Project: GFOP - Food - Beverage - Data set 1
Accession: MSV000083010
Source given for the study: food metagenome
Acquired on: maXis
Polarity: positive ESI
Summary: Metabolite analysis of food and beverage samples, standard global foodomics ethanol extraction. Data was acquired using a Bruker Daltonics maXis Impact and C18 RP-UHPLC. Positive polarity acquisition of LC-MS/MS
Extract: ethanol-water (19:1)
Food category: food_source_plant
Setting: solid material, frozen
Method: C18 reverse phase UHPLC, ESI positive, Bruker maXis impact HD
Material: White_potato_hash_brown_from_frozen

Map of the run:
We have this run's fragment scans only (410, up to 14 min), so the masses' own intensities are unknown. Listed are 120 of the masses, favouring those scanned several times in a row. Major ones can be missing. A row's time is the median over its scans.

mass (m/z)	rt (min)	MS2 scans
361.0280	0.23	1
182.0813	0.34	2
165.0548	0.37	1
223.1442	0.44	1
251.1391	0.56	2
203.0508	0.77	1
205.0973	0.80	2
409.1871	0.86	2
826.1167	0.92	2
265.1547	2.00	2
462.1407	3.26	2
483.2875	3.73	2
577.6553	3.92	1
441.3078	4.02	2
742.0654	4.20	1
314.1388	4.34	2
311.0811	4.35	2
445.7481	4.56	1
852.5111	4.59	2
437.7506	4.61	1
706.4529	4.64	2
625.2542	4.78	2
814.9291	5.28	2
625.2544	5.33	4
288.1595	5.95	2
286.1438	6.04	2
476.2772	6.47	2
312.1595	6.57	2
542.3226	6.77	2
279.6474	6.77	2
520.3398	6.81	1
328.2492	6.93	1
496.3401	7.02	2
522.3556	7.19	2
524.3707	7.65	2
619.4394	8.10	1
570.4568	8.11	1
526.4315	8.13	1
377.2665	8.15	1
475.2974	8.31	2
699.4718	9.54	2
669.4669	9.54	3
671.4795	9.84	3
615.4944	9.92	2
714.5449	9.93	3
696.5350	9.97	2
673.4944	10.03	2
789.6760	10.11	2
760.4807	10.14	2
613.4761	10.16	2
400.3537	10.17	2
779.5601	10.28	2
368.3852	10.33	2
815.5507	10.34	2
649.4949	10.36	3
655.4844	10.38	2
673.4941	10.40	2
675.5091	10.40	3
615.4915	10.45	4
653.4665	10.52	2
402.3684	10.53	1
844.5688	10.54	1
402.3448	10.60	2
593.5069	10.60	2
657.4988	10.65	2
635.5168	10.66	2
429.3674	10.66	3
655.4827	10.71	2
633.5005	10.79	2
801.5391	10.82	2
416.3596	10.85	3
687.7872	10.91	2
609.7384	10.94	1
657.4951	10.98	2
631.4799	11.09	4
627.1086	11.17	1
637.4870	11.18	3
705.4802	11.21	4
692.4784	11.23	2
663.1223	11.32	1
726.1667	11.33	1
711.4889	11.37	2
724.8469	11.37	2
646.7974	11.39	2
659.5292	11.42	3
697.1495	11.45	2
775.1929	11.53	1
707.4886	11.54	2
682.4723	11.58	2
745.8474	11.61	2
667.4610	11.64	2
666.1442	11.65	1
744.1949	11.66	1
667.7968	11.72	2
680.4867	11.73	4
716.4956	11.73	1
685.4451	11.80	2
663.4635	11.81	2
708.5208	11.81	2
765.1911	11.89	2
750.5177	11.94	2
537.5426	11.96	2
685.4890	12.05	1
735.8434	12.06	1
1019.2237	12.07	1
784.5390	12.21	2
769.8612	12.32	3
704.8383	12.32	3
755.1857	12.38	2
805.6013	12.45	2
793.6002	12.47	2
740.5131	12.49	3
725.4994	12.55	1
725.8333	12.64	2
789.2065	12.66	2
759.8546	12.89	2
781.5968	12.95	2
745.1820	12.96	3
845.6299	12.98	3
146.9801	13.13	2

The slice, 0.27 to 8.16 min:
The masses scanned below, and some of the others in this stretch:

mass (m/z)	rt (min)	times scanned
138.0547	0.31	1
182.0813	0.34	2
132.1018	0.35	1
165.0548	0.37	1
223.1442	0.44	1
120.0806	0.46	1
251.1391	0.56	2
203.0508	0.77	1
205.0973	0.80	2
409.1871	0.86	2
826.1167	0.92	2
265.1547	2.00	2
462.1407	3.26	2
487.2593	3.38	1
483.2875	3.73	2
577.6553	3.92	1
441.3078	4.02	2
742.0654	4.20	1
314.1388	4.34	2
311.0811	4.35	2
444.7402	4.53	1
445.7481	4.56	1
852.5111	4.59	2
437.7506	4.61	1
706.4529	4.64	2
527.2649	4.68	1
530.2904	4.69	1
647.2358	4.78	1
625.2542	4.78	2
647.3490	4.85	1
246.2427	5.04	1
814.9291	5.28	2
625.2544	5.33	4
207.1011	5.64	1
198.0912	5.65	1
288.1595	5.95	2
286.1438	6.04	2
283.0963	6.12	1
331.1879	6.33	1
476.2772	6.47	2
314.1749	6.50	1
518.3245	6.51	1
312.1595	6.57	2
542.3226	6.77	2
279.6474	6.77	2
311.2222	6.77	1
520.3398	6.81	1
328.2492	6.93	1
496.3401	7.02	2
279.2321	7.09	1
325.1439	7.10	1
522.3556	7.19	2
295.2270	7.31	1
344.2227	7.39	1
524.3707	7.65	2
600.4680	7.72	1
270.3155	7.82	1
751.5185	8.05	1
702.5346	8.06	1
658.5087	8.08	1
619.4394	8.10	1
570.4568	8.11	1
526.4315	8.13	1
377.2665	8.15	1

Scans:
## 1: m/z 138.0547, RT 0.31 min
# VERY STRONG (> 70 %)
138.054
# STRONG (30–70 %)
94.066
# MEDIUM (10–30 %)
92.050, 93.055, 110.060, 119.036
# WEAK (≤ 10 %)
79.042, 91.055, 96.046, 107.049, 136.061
Ion formula C7H8NO2+; adduct and structure open. (p = 1.00).
Peak assignments:
  138.054 C7H8NO2+ precursor
  119.036 C7H5NO+•
  110.060 C6H8NO+
  94.066 C6H8N+
  92.050 C6H6N+
  79.042 C5H5N+•

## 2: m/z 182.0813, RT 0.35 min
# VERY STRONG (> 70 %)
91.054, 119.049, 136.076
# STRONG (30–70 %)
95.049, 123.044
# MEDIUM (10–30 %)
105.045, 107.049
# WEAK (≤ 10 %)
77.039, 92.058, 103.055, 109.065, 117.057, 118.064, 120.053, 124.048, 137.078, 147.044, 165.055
[M+H]+, C9H11NO3, NC(Cc1ccc(O)cc1)C(=O)O, Tyrosine [level 2] Isomers are not excluded. Belongs to Organic acids and derivatives > Carboxylic acids and derivatives.
Peak assignments:
  165.055 C9H9O3+
  147.044 C9H7O2+
  136.076 C8H10NO+ tyrosine immonium
  123.044 C7H7O2+
  119.049 C8H7O+
  118.064 C8H8N+
  109.065 C7H9O+ (piece *Cc1ccc(O)cc1)
  107.049 C7H7O+ hydroxybenzyl
  103.055 C8H7+
  95.049 C6H7O+ (piece *c1ccc(O)cc1)
  91.054 C7H7+ benzyl/tropylium
  77.039 C6H5+ phenyl

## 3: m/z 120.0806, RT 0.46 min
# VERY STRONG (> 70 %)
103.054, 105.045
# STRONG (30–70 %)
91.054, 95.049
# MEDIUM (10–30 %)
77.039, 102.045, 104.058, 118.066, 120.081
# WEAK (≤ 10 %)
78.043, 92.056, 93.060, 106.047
Ion formula C8H10N+; adduct and structure open. (p = 1.00).
Peak assignments:
  120.081 C8H10N+ precursor
  103.054 C8H7+
  102.045 C8H6+•
  91.054 C7H7+
  77.039 C6H5+

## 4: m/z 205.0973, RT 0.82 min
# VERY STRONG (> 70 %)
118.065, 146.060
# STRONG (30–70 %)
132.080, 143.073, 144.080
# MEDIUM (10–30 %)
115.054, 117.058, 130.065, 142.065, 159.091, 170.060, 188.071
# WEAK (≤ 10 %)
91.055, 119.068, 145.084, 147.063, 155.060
Tryptophan, C11H12N2O2, [M+H]+, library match (level 2). SMILES NC(Cc1c[nH]c2ccccc12)C(=O)O.
Peak assignments:
  188.071 C11H10NO2+
  170.060 C11H8NO+
  159.091 C10H11N2+ tryptophan immonium
  146.060 C9H8NO+
  144.080 C10H10N+
  143.073 C10H9N+•
  142.065 C10H8N+
  132.080 C9H10N+ (piece *Cc1c[nH]c2ccccc12)
  130.065 C9H8N+ indolylmethyl (quinolinium)
  118.065 C8H8N+ (piece *c1c[nH]c2ccccc12)
  117.058 C8H7N+•
  115.054 C9H7+
  91.055 C7H7+

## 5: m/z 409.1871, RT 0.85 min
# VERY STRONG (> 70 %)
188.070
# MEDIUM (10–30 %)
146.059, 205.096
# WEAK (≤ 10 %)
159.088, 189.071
Elutes with scan 4, and the two masses fit one molecule, C11H12N2O2, as [M+H]+ there and [2M+H]+ here. That would make the ion C22H25N4O4+.
Peak assignments:
  205.096 C11H13N2O2+
  188.070 C11H10NO2+
  146.059 C7H6N4+•

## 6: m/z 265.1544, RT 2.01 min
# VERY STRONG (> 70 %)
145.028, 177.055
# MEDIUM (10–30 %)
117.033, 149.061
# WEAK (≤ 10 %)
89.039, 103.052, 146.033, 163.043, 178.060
Neutral formula C14H20N2O3 ([M+H]+); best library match Feruloylputrescine, SMILES COc1cc(C=CC(=O)NCCCCN)ccc1O. A positional isomer or stereoisomer could give the same spectrum.
Peak assignments:
  177.055 C10H9O3+ feruloyl acylium
  145.028 C9H5O2+
  117.033 C8H5O+
  89.039 C7H5+

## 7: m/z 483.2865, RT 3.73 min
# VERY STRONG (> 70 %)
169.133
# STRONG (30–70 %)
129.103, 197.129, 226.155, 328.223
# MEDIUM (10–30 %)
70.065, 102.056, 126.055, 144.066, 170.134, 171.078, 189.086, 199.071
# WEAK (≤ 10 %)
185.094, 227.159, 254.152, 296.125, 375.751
Low-mass fragments fit 144.066 C6H10NO3+, 126.055 C6H8NO2+, 70.065 C4H8N+.

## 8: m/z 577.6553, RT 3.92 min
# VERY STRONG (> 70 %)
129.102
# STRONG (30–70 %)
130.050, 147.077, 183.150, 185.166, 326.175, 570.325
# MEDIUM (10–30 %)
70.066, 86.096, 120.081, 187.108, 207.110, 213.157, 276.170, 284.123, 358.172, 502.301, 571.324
Low-mass fragments fit 147.077 C5H11N2O3+, 130.050 C5H8NO3+.

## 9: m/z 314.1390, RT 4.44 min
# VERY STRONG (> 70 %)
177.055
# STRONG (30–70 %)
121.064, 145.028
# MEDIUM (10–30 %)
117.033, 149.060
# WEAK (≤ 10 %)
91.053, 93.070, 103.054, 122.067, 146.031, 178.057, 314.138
Putatively feruloyltyramine (C18H19NO4, [M+H]+): COc1cc(C=CC(=O)NCCc2ccc(O)cc2)ccc1O A positional isomer or stereoisomer could give the same spectrum.
Peak assignments:
  314.138 C18H20NO4+ precursor
  177.055 C10H9O3+ feruloyl acylium
  149.060 C9H9O2+ (piece *C=Cc1ccc(O)c(OC)c1)
  145.028 C9H5O2+
  121.064 C8H9O+ (piece *CCc1ccc(O)cc1)
  117.033 C8H5O+
  103.054 C8H7+
  93.070 C7H9+
  91.053 C7H7+ benzyl/tropylium

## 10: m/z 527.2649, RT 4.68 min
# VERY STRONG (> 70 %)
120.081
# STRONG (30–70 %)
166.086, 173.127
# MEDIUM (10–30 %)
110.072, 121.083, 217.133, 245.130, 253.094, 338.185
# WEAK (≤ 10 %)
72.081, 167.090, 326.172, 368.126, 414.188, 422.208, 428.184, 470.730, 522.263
Low-mass fragments fit 166.086 C9H12NO2+, 120.081 C8H10N+, 72.081 C4H10N+. Often a marker: 120.081 (phenylalanine immonium); isomers are possible.

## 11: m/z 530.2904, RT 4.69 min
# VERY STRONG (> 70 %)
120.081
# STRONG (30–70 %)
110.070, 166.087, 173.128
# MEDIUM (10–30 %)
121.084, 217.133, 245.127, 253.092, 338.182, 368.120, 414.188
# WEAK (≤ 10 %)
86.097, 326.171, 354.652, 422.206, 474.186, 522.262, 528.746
Low-mass fragments fit 173.128 C8H17N2O2+, 120.081 C8H10N+, 86.097 C5H12N+. Often a marker: 120.081 (phenylalanine immonium); isomers are possible.

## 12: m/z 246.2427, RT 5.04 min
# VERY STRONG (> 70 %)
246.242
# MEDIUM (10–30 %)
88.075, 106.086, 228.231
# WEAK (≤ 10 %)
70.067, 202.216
Ion formula C14H32NO2+; adduct and structure open. (p = 1.00).
Peak assignments:
  246.242 C14H32NO2+ precursor
  228.231 C14H30NO+
  202.216 C12H28NO+

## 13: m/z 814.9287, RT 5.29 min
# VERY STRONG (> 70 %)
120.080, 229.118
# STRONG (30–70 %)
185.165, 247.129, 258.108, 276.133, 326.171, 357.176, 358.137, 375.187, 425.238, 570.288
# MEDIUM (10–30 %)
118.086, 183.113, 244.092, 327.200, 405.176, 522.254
Low-mass fragments fit 120.080 C8H10N+. Often a marker: 120.080 (phenylalanine immonium); isomers are possible.

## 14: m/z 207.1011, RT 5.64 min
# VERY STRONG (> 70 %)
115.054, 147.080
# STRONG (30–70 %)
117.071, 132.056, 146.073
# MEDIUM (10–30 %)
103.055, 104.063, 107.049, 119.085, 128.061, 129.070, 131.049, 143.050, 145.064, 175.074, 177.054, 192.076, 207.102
Ion formula C12H15O3+; adduct and structure open. (p = 1.00).
Peak assignments:
  207.102 C12H15O3+ precursor
  177.054 C10H9O3+
  147.080 C10H11O+
  146.073 C10H10O+•
  145.064 C10H9O+
  132.056 C9H8O+•
  131.049 C9H7O+
  129.070 C10H9+
  128.061 C10H8+•
  119.085 C9H11+
  117.071 C9H9+
  115.054 C9H7+
  107.049 C7H7O+
Candidates for C12H14O3 [M+H]+, with the chance of each:
  1,3-dimethoxy-5,6-dihydronaphthalen-2-ol, COc1cc2c(c(OC)c1O)C=CCC2: 0.07
  4-[(1E)-buta-1,3-dienyl]-2,6-dimethoxyphenol, C=CC=Cc1cc(OC)c(O)c(OC)c1: 0.05
  not listed: 0.88

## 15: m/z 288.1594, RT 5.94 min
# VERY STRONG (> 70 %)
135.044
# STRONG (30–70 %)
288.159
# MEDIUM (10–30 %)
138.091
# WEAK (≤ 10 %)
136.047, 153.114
Piperanine, C17H21NO3, [M+H]+, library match (level 2). SMILES O=C(C=CCCc1ccc2c(c1)OCO2)N1CCCCC1 No standard was run, so an isomer is possible. Compound class: Benzodioxoles.
Peak assignments:
  288.159 C17H22NO3+ precursor
  138.091 C8H12NO+ (piece *C=CC(=O)N1CCCCC1)
  135.044 C8H7O2+ methylenedioxybenzyl or methoxybenzoyl

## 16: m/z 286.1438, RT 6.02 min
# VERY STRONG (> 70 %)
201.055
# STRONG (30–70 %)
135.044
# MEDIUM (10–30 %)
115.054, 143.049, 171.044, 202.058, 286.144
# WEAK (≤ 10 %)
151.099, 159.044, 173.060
Piperine, C17H19NO3, [M+H]+, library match (level 2). SMILES O=C(C=CC=Cc1ccc2c(c1)OCO2)N1CCCCC1 Isomers are not excluded. Compound class: Alkaloids and derivatives.
Peak assignments:
  286.144 C17H20NO3+ precursor
  201.055 C12H9O3+ (piece *C(=O)C=CC=Cc1ccc2c(c1)OCO2)
  173.060 C11H9O2+ (piece *C=CC=Cc1ccc2c(c1)OCO2)
  171.044 C11H7O2+
  159.044 C10H7O2+
  143.049 C10H7O+
  135.044 C8H7O2+
  115.054 C9H7+

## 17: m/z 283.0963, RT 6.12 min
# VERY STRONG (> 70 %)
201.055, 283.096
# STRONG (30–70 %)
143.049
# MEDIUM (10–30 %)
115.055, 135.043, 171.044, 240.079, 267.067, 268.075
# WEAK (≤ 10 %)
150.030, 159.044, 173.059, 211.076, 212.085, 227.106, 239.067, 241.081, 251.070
Best ion formula, uncertain: C17H15O4+. This ion alone may not settle the call. (p = 0.60).
Peak assignments:
  283.096 C17H15O4+ precursor
  251.070 C16H11O3+
  240.079 C15H12O3+•
  227.106 C15H15O2+
  211.076 C14H11O2+
  201.055 C12H9O3+
  173.059 C11H9O2+
  171.044 C11H7O2+
  159.044 C10H7O2+
  143.049 C10H7O+
  135.043 C8H7O2+
  115.055 C9H7+

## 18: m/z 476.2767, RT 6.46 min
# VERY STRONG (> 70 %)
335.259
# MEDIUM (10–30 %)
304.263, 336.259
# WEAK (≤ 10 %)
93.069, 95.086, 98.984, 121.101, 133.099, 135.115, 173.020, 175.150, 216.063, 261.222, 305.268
Level 3: LPE 18:3 | C23H42NO7P | [M+H]+.
Peak assignments:
  304.263 C20H34NO+
  216.063 C5H15NO6P+
  173.020 C3H10O6P+
  98.984 H4O4P+
  95.086 C7H11+
  93.069 C7H9+

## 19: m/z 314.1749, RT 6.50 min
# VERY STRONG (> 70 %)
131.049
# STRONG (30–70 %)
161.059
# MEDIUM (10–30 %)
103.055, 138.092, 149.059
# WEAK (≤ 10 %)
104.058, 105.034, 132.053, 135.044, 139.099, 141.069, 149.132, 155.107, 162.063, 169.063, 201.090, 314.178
Ion formula C19H24NO3+; adduct and structure open. (p = 1.00). Likely class: Benzodioxoles.
Peak assignments:
  314.178 C19H24NO3+ precursor
  201.090 C13H13O2+
  161.059 C10H9O2+
  155.107 C9H15O2+
  149.132 C11H17+
  149.059 C9H9O2+
  141.069 C11H9+
  138.092 C8H12NO+
  135.044 C8H7O2+
  131.049 C9H7O+
  105.034 C7H5O+
  103.055 C8H7+

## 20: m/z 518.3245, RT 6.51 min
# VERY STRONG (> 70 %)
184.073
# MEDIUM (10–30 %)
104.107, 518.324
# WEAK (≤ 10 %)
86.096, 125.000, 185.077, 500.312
lysophosphatidylcholine; LPC 18:3; C26H48NO7P; [M+H]+. The chain is known only by its carbons and double bonds.
Peak assignments:
  518.324 C26H49NO7P+ precursor
  184.073 C5H15NO4P+
  125.000 C2H6O4P+
  104.107 C5H14NO+
  86.096 C5H12N+

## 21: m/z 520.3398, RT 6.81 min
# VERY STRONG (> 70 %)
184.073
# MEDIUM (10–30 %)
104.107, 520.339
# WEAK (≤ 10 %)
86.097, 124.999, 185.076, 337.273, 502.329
LPC 18:2, C26H50NO7P, [M+H]+; lysophosphatidylcholine by its class-specific fragments. Double-bond position and branching are not determined.
Peak assignments:
  520.339 C26H51NO7P+ precursor
  502.329 C26H49NO6P+
  184.073 C5H15NO4P+
  124.999 C2H6O4P+
  104.107 C5H14NO+

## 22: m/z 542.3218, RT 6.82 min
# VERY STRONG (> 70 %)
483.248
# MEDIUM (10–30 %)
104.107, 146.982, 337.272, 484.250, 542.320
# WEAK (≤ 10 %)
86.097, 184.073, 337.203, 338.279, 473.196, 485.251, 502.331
Appears at about the same time as scan 21, and the two masses fit one molecule, C26H50NO7P, as [M+H]+ there and [M+Na]+ here. So this ion is probably C26H50NNaO7P+.
Peak assignments:
  542.320 C26H50NNaO7P+ precursor
  483.248 C23H41NaO7P+
  337.272 C19H38NaO3+
  146.982 C2H5NaO4P+
  104.107 C5H14NO+

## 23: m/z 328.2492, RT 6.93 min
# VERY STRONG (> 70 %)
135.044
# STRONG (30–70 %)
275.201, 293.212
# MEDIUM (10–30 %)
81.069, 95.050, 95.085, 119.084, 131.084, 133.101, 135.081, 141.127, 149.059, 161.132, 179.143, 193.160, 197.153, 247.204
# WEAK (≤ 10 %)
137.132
Losses from the precursor: H2O + NH3 to 293.212. Low-mass fragments fit 141.127 C9H17O+, 137.132 C10H17+, 95.085 C7H11+.

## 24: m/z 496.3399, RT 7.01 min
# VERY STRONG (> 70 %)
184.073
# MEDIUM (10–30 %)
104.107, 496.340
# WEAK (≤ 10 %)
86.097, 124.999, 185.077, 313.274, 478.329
LPC 16:0, C24H50NO7P, [M+H]+; lysophosphatidylcholine by its class-specific fragments. The spectrum gives chain length, not branching or attachment site.
Peak assignments:
  496.340 C24H51NO7P+ precursor
  478.329 C24H49NO6P+
  313.274 C19H37O3+
  184.073 C5H15NO4P+
  124.999 C2H6O4P+
  104.107 C5H14NO+

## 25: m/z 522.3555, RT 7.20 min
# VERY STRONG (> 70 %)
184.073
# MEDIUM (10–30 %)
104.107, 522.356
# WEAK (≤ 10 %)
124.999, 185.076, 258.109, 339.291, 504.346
Level 3: LPC 18:1 | C26H52NO7P | [M+H]+.
Peak assignments:
  522.356 C26H53NO7P+ precursor
  184.073 C5H15NO4P+
  124.999 C2H6O4P+
  104.107 C5H14NO+

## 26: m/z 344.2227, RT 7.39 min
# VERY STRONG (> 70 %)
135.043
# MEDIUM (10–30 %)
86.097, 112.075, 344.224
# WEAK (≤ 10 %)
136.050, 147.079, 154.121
Neutral formula C21H29NO3 ([M+H]+); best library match Piperolein B, SMILES C1CCCCN1C(=O)CCCCCCC=Cc1ccc2c(c1)OCO2.
Peak assignments:
  344.224 C21H30NO3+ precursor
  135.043 C8H7O2+
  112.075 C6H10NO+ (piece *C(=O)N1CCCCC1)
  86.097 C5H12N+ (piece *N1CCCCC1)

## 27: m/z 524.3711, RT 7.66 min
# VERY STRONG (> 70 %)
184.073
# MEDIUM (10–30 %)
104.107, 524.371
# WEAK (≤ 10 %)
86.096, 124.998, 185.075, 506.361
Lipid: LPC 18:0 (C26H54NO7P, [M+H]+). Branching and the place of the chain on the backbone are not determined.
Peak assignments:
  524.371 C26H55NO7P+ precursor
  506.361 C26H53NO6P+
  184.073 C5H15NO4P+
  104.107 C5H14NO+

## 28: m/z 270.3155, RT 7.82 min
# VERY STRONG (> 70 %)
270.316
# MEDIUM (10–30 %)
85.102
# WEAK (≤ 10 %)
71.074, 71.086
Ion formula C18H40N+; adduct and structure open. (p = 1.00). Likely class: Organonitrogen compounds.
Peak assignments:
  270.316 C18H40N+ precursor
  85.102 C6H13+
  71.086 C5H11+

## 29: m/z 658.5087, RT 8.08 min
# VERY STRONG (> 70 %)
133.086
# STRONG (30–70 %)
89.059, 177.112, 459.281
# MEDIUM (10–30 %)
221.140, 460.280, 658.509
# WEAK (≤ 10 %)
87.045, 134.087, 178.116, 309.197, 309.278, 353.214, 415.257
C33H72NO11+; most likely C33H68O11 as [M+NH4]+. No structure assigned. (p = 0.92). Likely class: Organooxygen compounds.
Peak assignments:
  658.509 C33H72NO11+ precursor
  459.281 C20H43O11+
  309.278 C20H37O2+
  221.140 C13H19NO2+•
  177.112 C8H17O4+
  133.086 C6H13O3+
  89.059 C4H9O2+
  87.045 C4H7O2+
Candidates for C33H68O11 [M+NH4]+, with the chance of each:
  CCCCCCCCCCCC(C)OCCOCCOCCOCCOCCOCCOCCOCCOCCOCCO: 0.13
  C13-Alcohol-10-ethoxylate, CCCCCCCCCCCCCOCCOCCOCCOCCOCCOCCOCCOCCOCCOCCO: 0.11
  not listed: 0.76

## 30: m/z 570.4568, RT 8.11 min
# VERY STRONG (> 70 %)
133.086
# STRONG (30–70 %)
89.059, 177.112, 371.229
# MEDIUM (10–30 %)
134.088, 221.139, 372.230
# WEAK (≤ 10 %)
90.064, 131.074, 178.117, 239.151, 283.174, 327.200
C29H64NO9+; most likely C29H60O9 as [M+NH4]+. No structure assigned. (p = 0.94). Likely class: Organooxygen compounds.
Peak assignments:
  283.174 C12H27O7+
  221.139 C10H21O5+
  177.112 C8H17O4+
  133.086 C6H13O3+
  89.059 C4H9O2+
Candidates for C29H60O9 [M+NH4]+, with the chance of each:
  CCCCCCCCCCCC(C)OCCOCCOCCOCCOCCOCCOCCOCCO: 0.26
  CCCCCCCCCCCCCOCCOCCOCCOCCOCCOCCOCCOCCO: 0.14
  CCCCCCCCCCC(CC)OCCOCCOCCOCCOCCOCCOCCOCCO (in silico): 0.04
  CCCCCCC(CCCCCC)OCCOCCOCCOCCOCCOCCOCCOCCO (in silico): 0.03
  not listed: 0.53

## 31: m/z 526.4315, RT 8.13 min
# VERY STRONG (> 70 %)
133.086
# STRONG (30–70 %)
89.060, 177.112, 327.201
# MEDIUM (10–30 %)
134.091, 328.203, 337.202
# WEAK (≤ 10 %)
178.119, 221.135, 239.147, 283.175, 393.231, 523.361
C27H60NO8+; most likely C27H56O8 as [M+NH4]+. No structure assigned. (p = 0.97). Likely class: Organooxygen compounds.
Peak assignments:
  327.201 C14H31O8+
  283.175 C12H27O7+
Candidates for C27H56O8 [M+NH4]+, with the chance of each:
  CCCCCCCCCCCCCOCCOCCOCCOCCOCCOCCOCCO: 0.19
  CCCCCCCCCCCC(C)OCCOCCOCCOCCOCCOCCOCCO (in silico): 0.10
  not listed: 0.71

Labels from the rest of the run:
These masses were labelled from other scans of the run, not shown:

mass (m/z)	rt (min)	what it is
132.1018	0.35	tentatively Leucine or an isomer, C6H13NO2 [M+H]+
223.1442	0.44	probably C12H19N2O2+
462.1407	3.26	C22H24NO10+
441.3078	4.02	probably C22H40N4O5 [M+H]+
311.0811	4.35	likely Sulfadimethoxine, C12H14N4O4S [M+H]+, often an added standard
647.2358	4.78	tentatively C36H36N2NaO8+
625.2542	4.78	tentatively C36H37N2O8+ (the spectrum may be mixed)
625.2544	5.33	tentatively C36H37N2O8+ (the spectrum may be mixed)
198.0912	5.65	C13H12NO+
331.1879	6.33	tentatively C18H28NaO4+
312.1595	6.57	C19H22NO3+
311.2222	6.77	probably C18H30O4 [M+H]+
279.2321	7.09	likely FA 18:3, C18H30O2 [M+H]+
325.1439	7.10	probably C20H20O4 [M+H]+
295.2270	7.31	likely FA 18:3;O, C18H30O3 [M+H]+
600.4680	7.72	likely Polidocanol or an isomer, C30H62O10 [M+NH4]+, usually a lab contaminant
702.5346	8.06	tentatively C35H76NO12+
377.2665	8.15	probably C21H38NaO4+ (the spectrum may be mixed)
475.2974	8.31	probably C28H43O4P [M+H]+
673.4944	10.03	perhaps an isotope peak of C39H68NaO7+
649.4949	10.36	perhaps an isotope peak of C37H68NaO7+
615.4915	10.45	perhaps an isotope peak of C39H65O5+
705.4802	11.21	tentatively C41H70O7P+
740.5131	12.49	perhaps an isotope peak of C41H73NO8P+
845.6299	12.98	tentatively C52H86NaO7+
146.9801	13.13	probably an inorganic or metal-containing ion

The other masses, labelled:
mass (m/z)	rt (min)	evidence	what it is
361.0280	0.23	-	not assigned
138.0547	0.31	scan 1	C7H8NO2+
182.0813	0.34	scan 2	putatively Tyrosine, C9H11NO3 [M+H]+
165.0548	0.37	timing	probably [M+H-NH3]+ of the molecule that gives 182.0813 (putatively Tyrosine)
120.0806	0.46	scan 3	C8H10N+
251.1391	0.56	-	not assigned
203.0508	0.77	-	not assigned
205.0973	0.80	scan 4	putatively Tryptophan, C11H12N2O2 [M+H]+
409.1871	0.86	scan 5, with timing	probably [2M+H]+ of the molecule that gives 205.0973 (putatively Tryptophan)
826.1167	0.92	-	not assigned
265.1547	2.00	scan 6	putatively Feruloylputrescine, C14H20N2O3 [M+H]+
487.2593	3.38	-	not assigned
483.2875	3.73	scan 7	not assigned
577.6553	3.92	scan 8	not assigned
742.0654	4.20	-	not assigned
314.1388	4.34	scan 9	putatively feruloyltyramine, C18H19NO4 [M+H]+
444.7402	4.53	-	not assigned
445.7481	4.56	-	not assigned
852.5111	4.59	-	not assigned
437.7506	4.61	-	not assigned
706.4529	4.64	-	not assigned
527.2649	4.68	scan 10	not assigned
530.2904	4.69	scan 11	not assigned
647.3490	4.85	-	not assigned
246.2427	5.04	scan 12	C14H32NO2+
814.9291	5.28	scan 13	not assigned
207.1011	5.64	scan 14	C12H15O3+
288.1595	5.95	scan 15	putatively Piperanine, C17H21NO3 [M+H]+
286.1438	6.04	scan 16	putatively Piperine, C17H19NO3 [M+H]+
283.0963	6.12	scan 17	tentatively C17H15O4+
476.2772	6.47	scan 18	LPE 18:3, C23H42NO7P [M+H]+
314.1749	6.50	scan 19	C19H24NO3+
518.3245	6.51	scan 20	LPC 18:3, C26H48NO7P [M+H]+
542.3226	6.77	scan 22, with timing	probably [M+Na]+ of the molecule that gives 520.3398 (LPC 18:2)
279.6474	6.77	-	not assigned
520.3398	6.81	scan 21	LPC 18:2, C26H50NO7P [M+H]+
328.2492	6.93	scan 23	not assigned
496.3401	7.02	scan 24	LPC 16:0, C24H50NO7P [M+H]+
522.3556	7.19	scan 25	LPC 18:1, C26H52NO7P [M+H]+
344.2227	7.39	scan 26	putatively Piperolein B, C21H29NO3 [M+H]+
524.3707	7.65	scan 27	LPC 18:0, C26H54NO7P [M+H]+
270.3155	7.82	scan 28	C18H40N+
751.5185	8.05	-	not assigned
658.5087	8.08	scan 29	probably C33H68O11 [M+NH4]+
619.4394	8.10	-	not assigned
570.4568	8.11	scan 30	probably C29H60O9 [M+NH4]+
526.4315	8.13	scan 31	probably C27H56O8 [M+NH4]+
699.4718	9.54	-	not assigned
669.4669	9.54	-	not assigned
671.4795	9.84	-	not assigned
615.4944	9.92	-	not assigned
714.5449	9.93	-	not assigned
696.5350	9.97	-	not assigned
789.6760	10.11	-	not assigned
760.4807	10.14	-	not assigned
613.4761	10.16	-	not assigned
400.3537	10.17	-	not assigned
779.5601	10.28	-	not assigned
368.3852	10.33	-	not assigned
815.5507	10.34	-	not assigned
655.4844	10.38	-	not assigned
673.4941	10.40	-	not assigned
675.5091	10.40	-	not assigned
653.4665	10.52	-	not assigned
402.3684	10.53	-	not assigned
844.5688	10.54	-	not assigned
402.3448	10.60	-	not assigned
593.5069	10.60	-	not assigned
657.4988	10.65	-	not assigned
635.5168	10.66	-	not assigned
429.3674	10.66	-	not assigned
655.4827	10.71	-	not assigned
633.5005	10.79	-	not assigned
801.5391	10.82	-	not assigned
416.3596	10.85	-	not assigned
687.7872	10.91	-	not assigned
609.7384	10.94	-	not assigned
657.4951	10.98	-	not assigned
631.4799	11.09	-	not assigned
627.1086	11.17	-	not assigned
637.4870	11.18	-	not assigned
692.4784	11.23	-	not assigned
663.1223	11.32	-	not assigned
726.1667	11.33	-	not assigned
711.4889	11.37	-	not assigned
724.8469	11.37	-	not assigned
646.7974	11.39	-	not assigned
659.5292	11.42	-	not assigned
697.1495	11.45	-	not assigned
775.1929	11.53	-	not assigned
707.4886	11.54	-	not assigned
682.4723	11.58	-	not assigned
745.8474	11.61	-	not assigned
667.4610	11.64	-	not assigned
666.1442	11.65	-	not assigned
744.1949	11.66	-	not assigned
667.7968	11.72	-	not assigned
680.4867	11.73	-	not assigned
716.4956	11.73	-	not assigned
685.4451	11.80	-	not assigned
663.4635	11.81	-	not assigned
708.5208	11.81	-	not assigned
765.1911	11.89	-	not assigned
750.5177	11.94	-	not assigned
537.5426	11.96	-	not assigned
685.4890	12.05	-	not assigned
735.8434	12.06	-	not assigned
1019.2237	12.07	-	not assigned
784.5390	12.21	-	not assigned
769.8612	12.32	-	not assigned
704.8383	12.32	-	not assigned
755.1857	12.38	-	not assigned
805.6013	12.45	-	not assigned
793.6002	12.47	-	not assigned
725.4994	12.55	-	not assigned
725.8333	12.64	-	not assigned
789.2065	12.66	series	likely an ethoxylated polymer, in a series with steps of C2H4O
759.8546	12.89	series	likely an ethoxylated polymer, in a series with steps of C2H4O
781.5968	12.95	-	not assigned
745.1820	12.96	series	likely an ethoxylated polymer, in a series with steps of C2H4O

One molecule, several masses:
- At 0.34 min, 2 masses probably come from one molecule, putatively Tyrosine (C9H11NO3): 182.0813 [M+H]+ and 165.0548 [M+H-NH3]+.
- At 0.80 min, 2 masses probably come from one molecule, putatively Tryptophan (C11H12N2O2): 205.0973 [M+H]+ and 409.1871 [2M+H]+.
- At 6.81 min, 2 masses probably come from one molecule, LPC 18:2 (C26H50NO7P): 520.3398 [M+H]+ and 542.3226 [M+Na]+.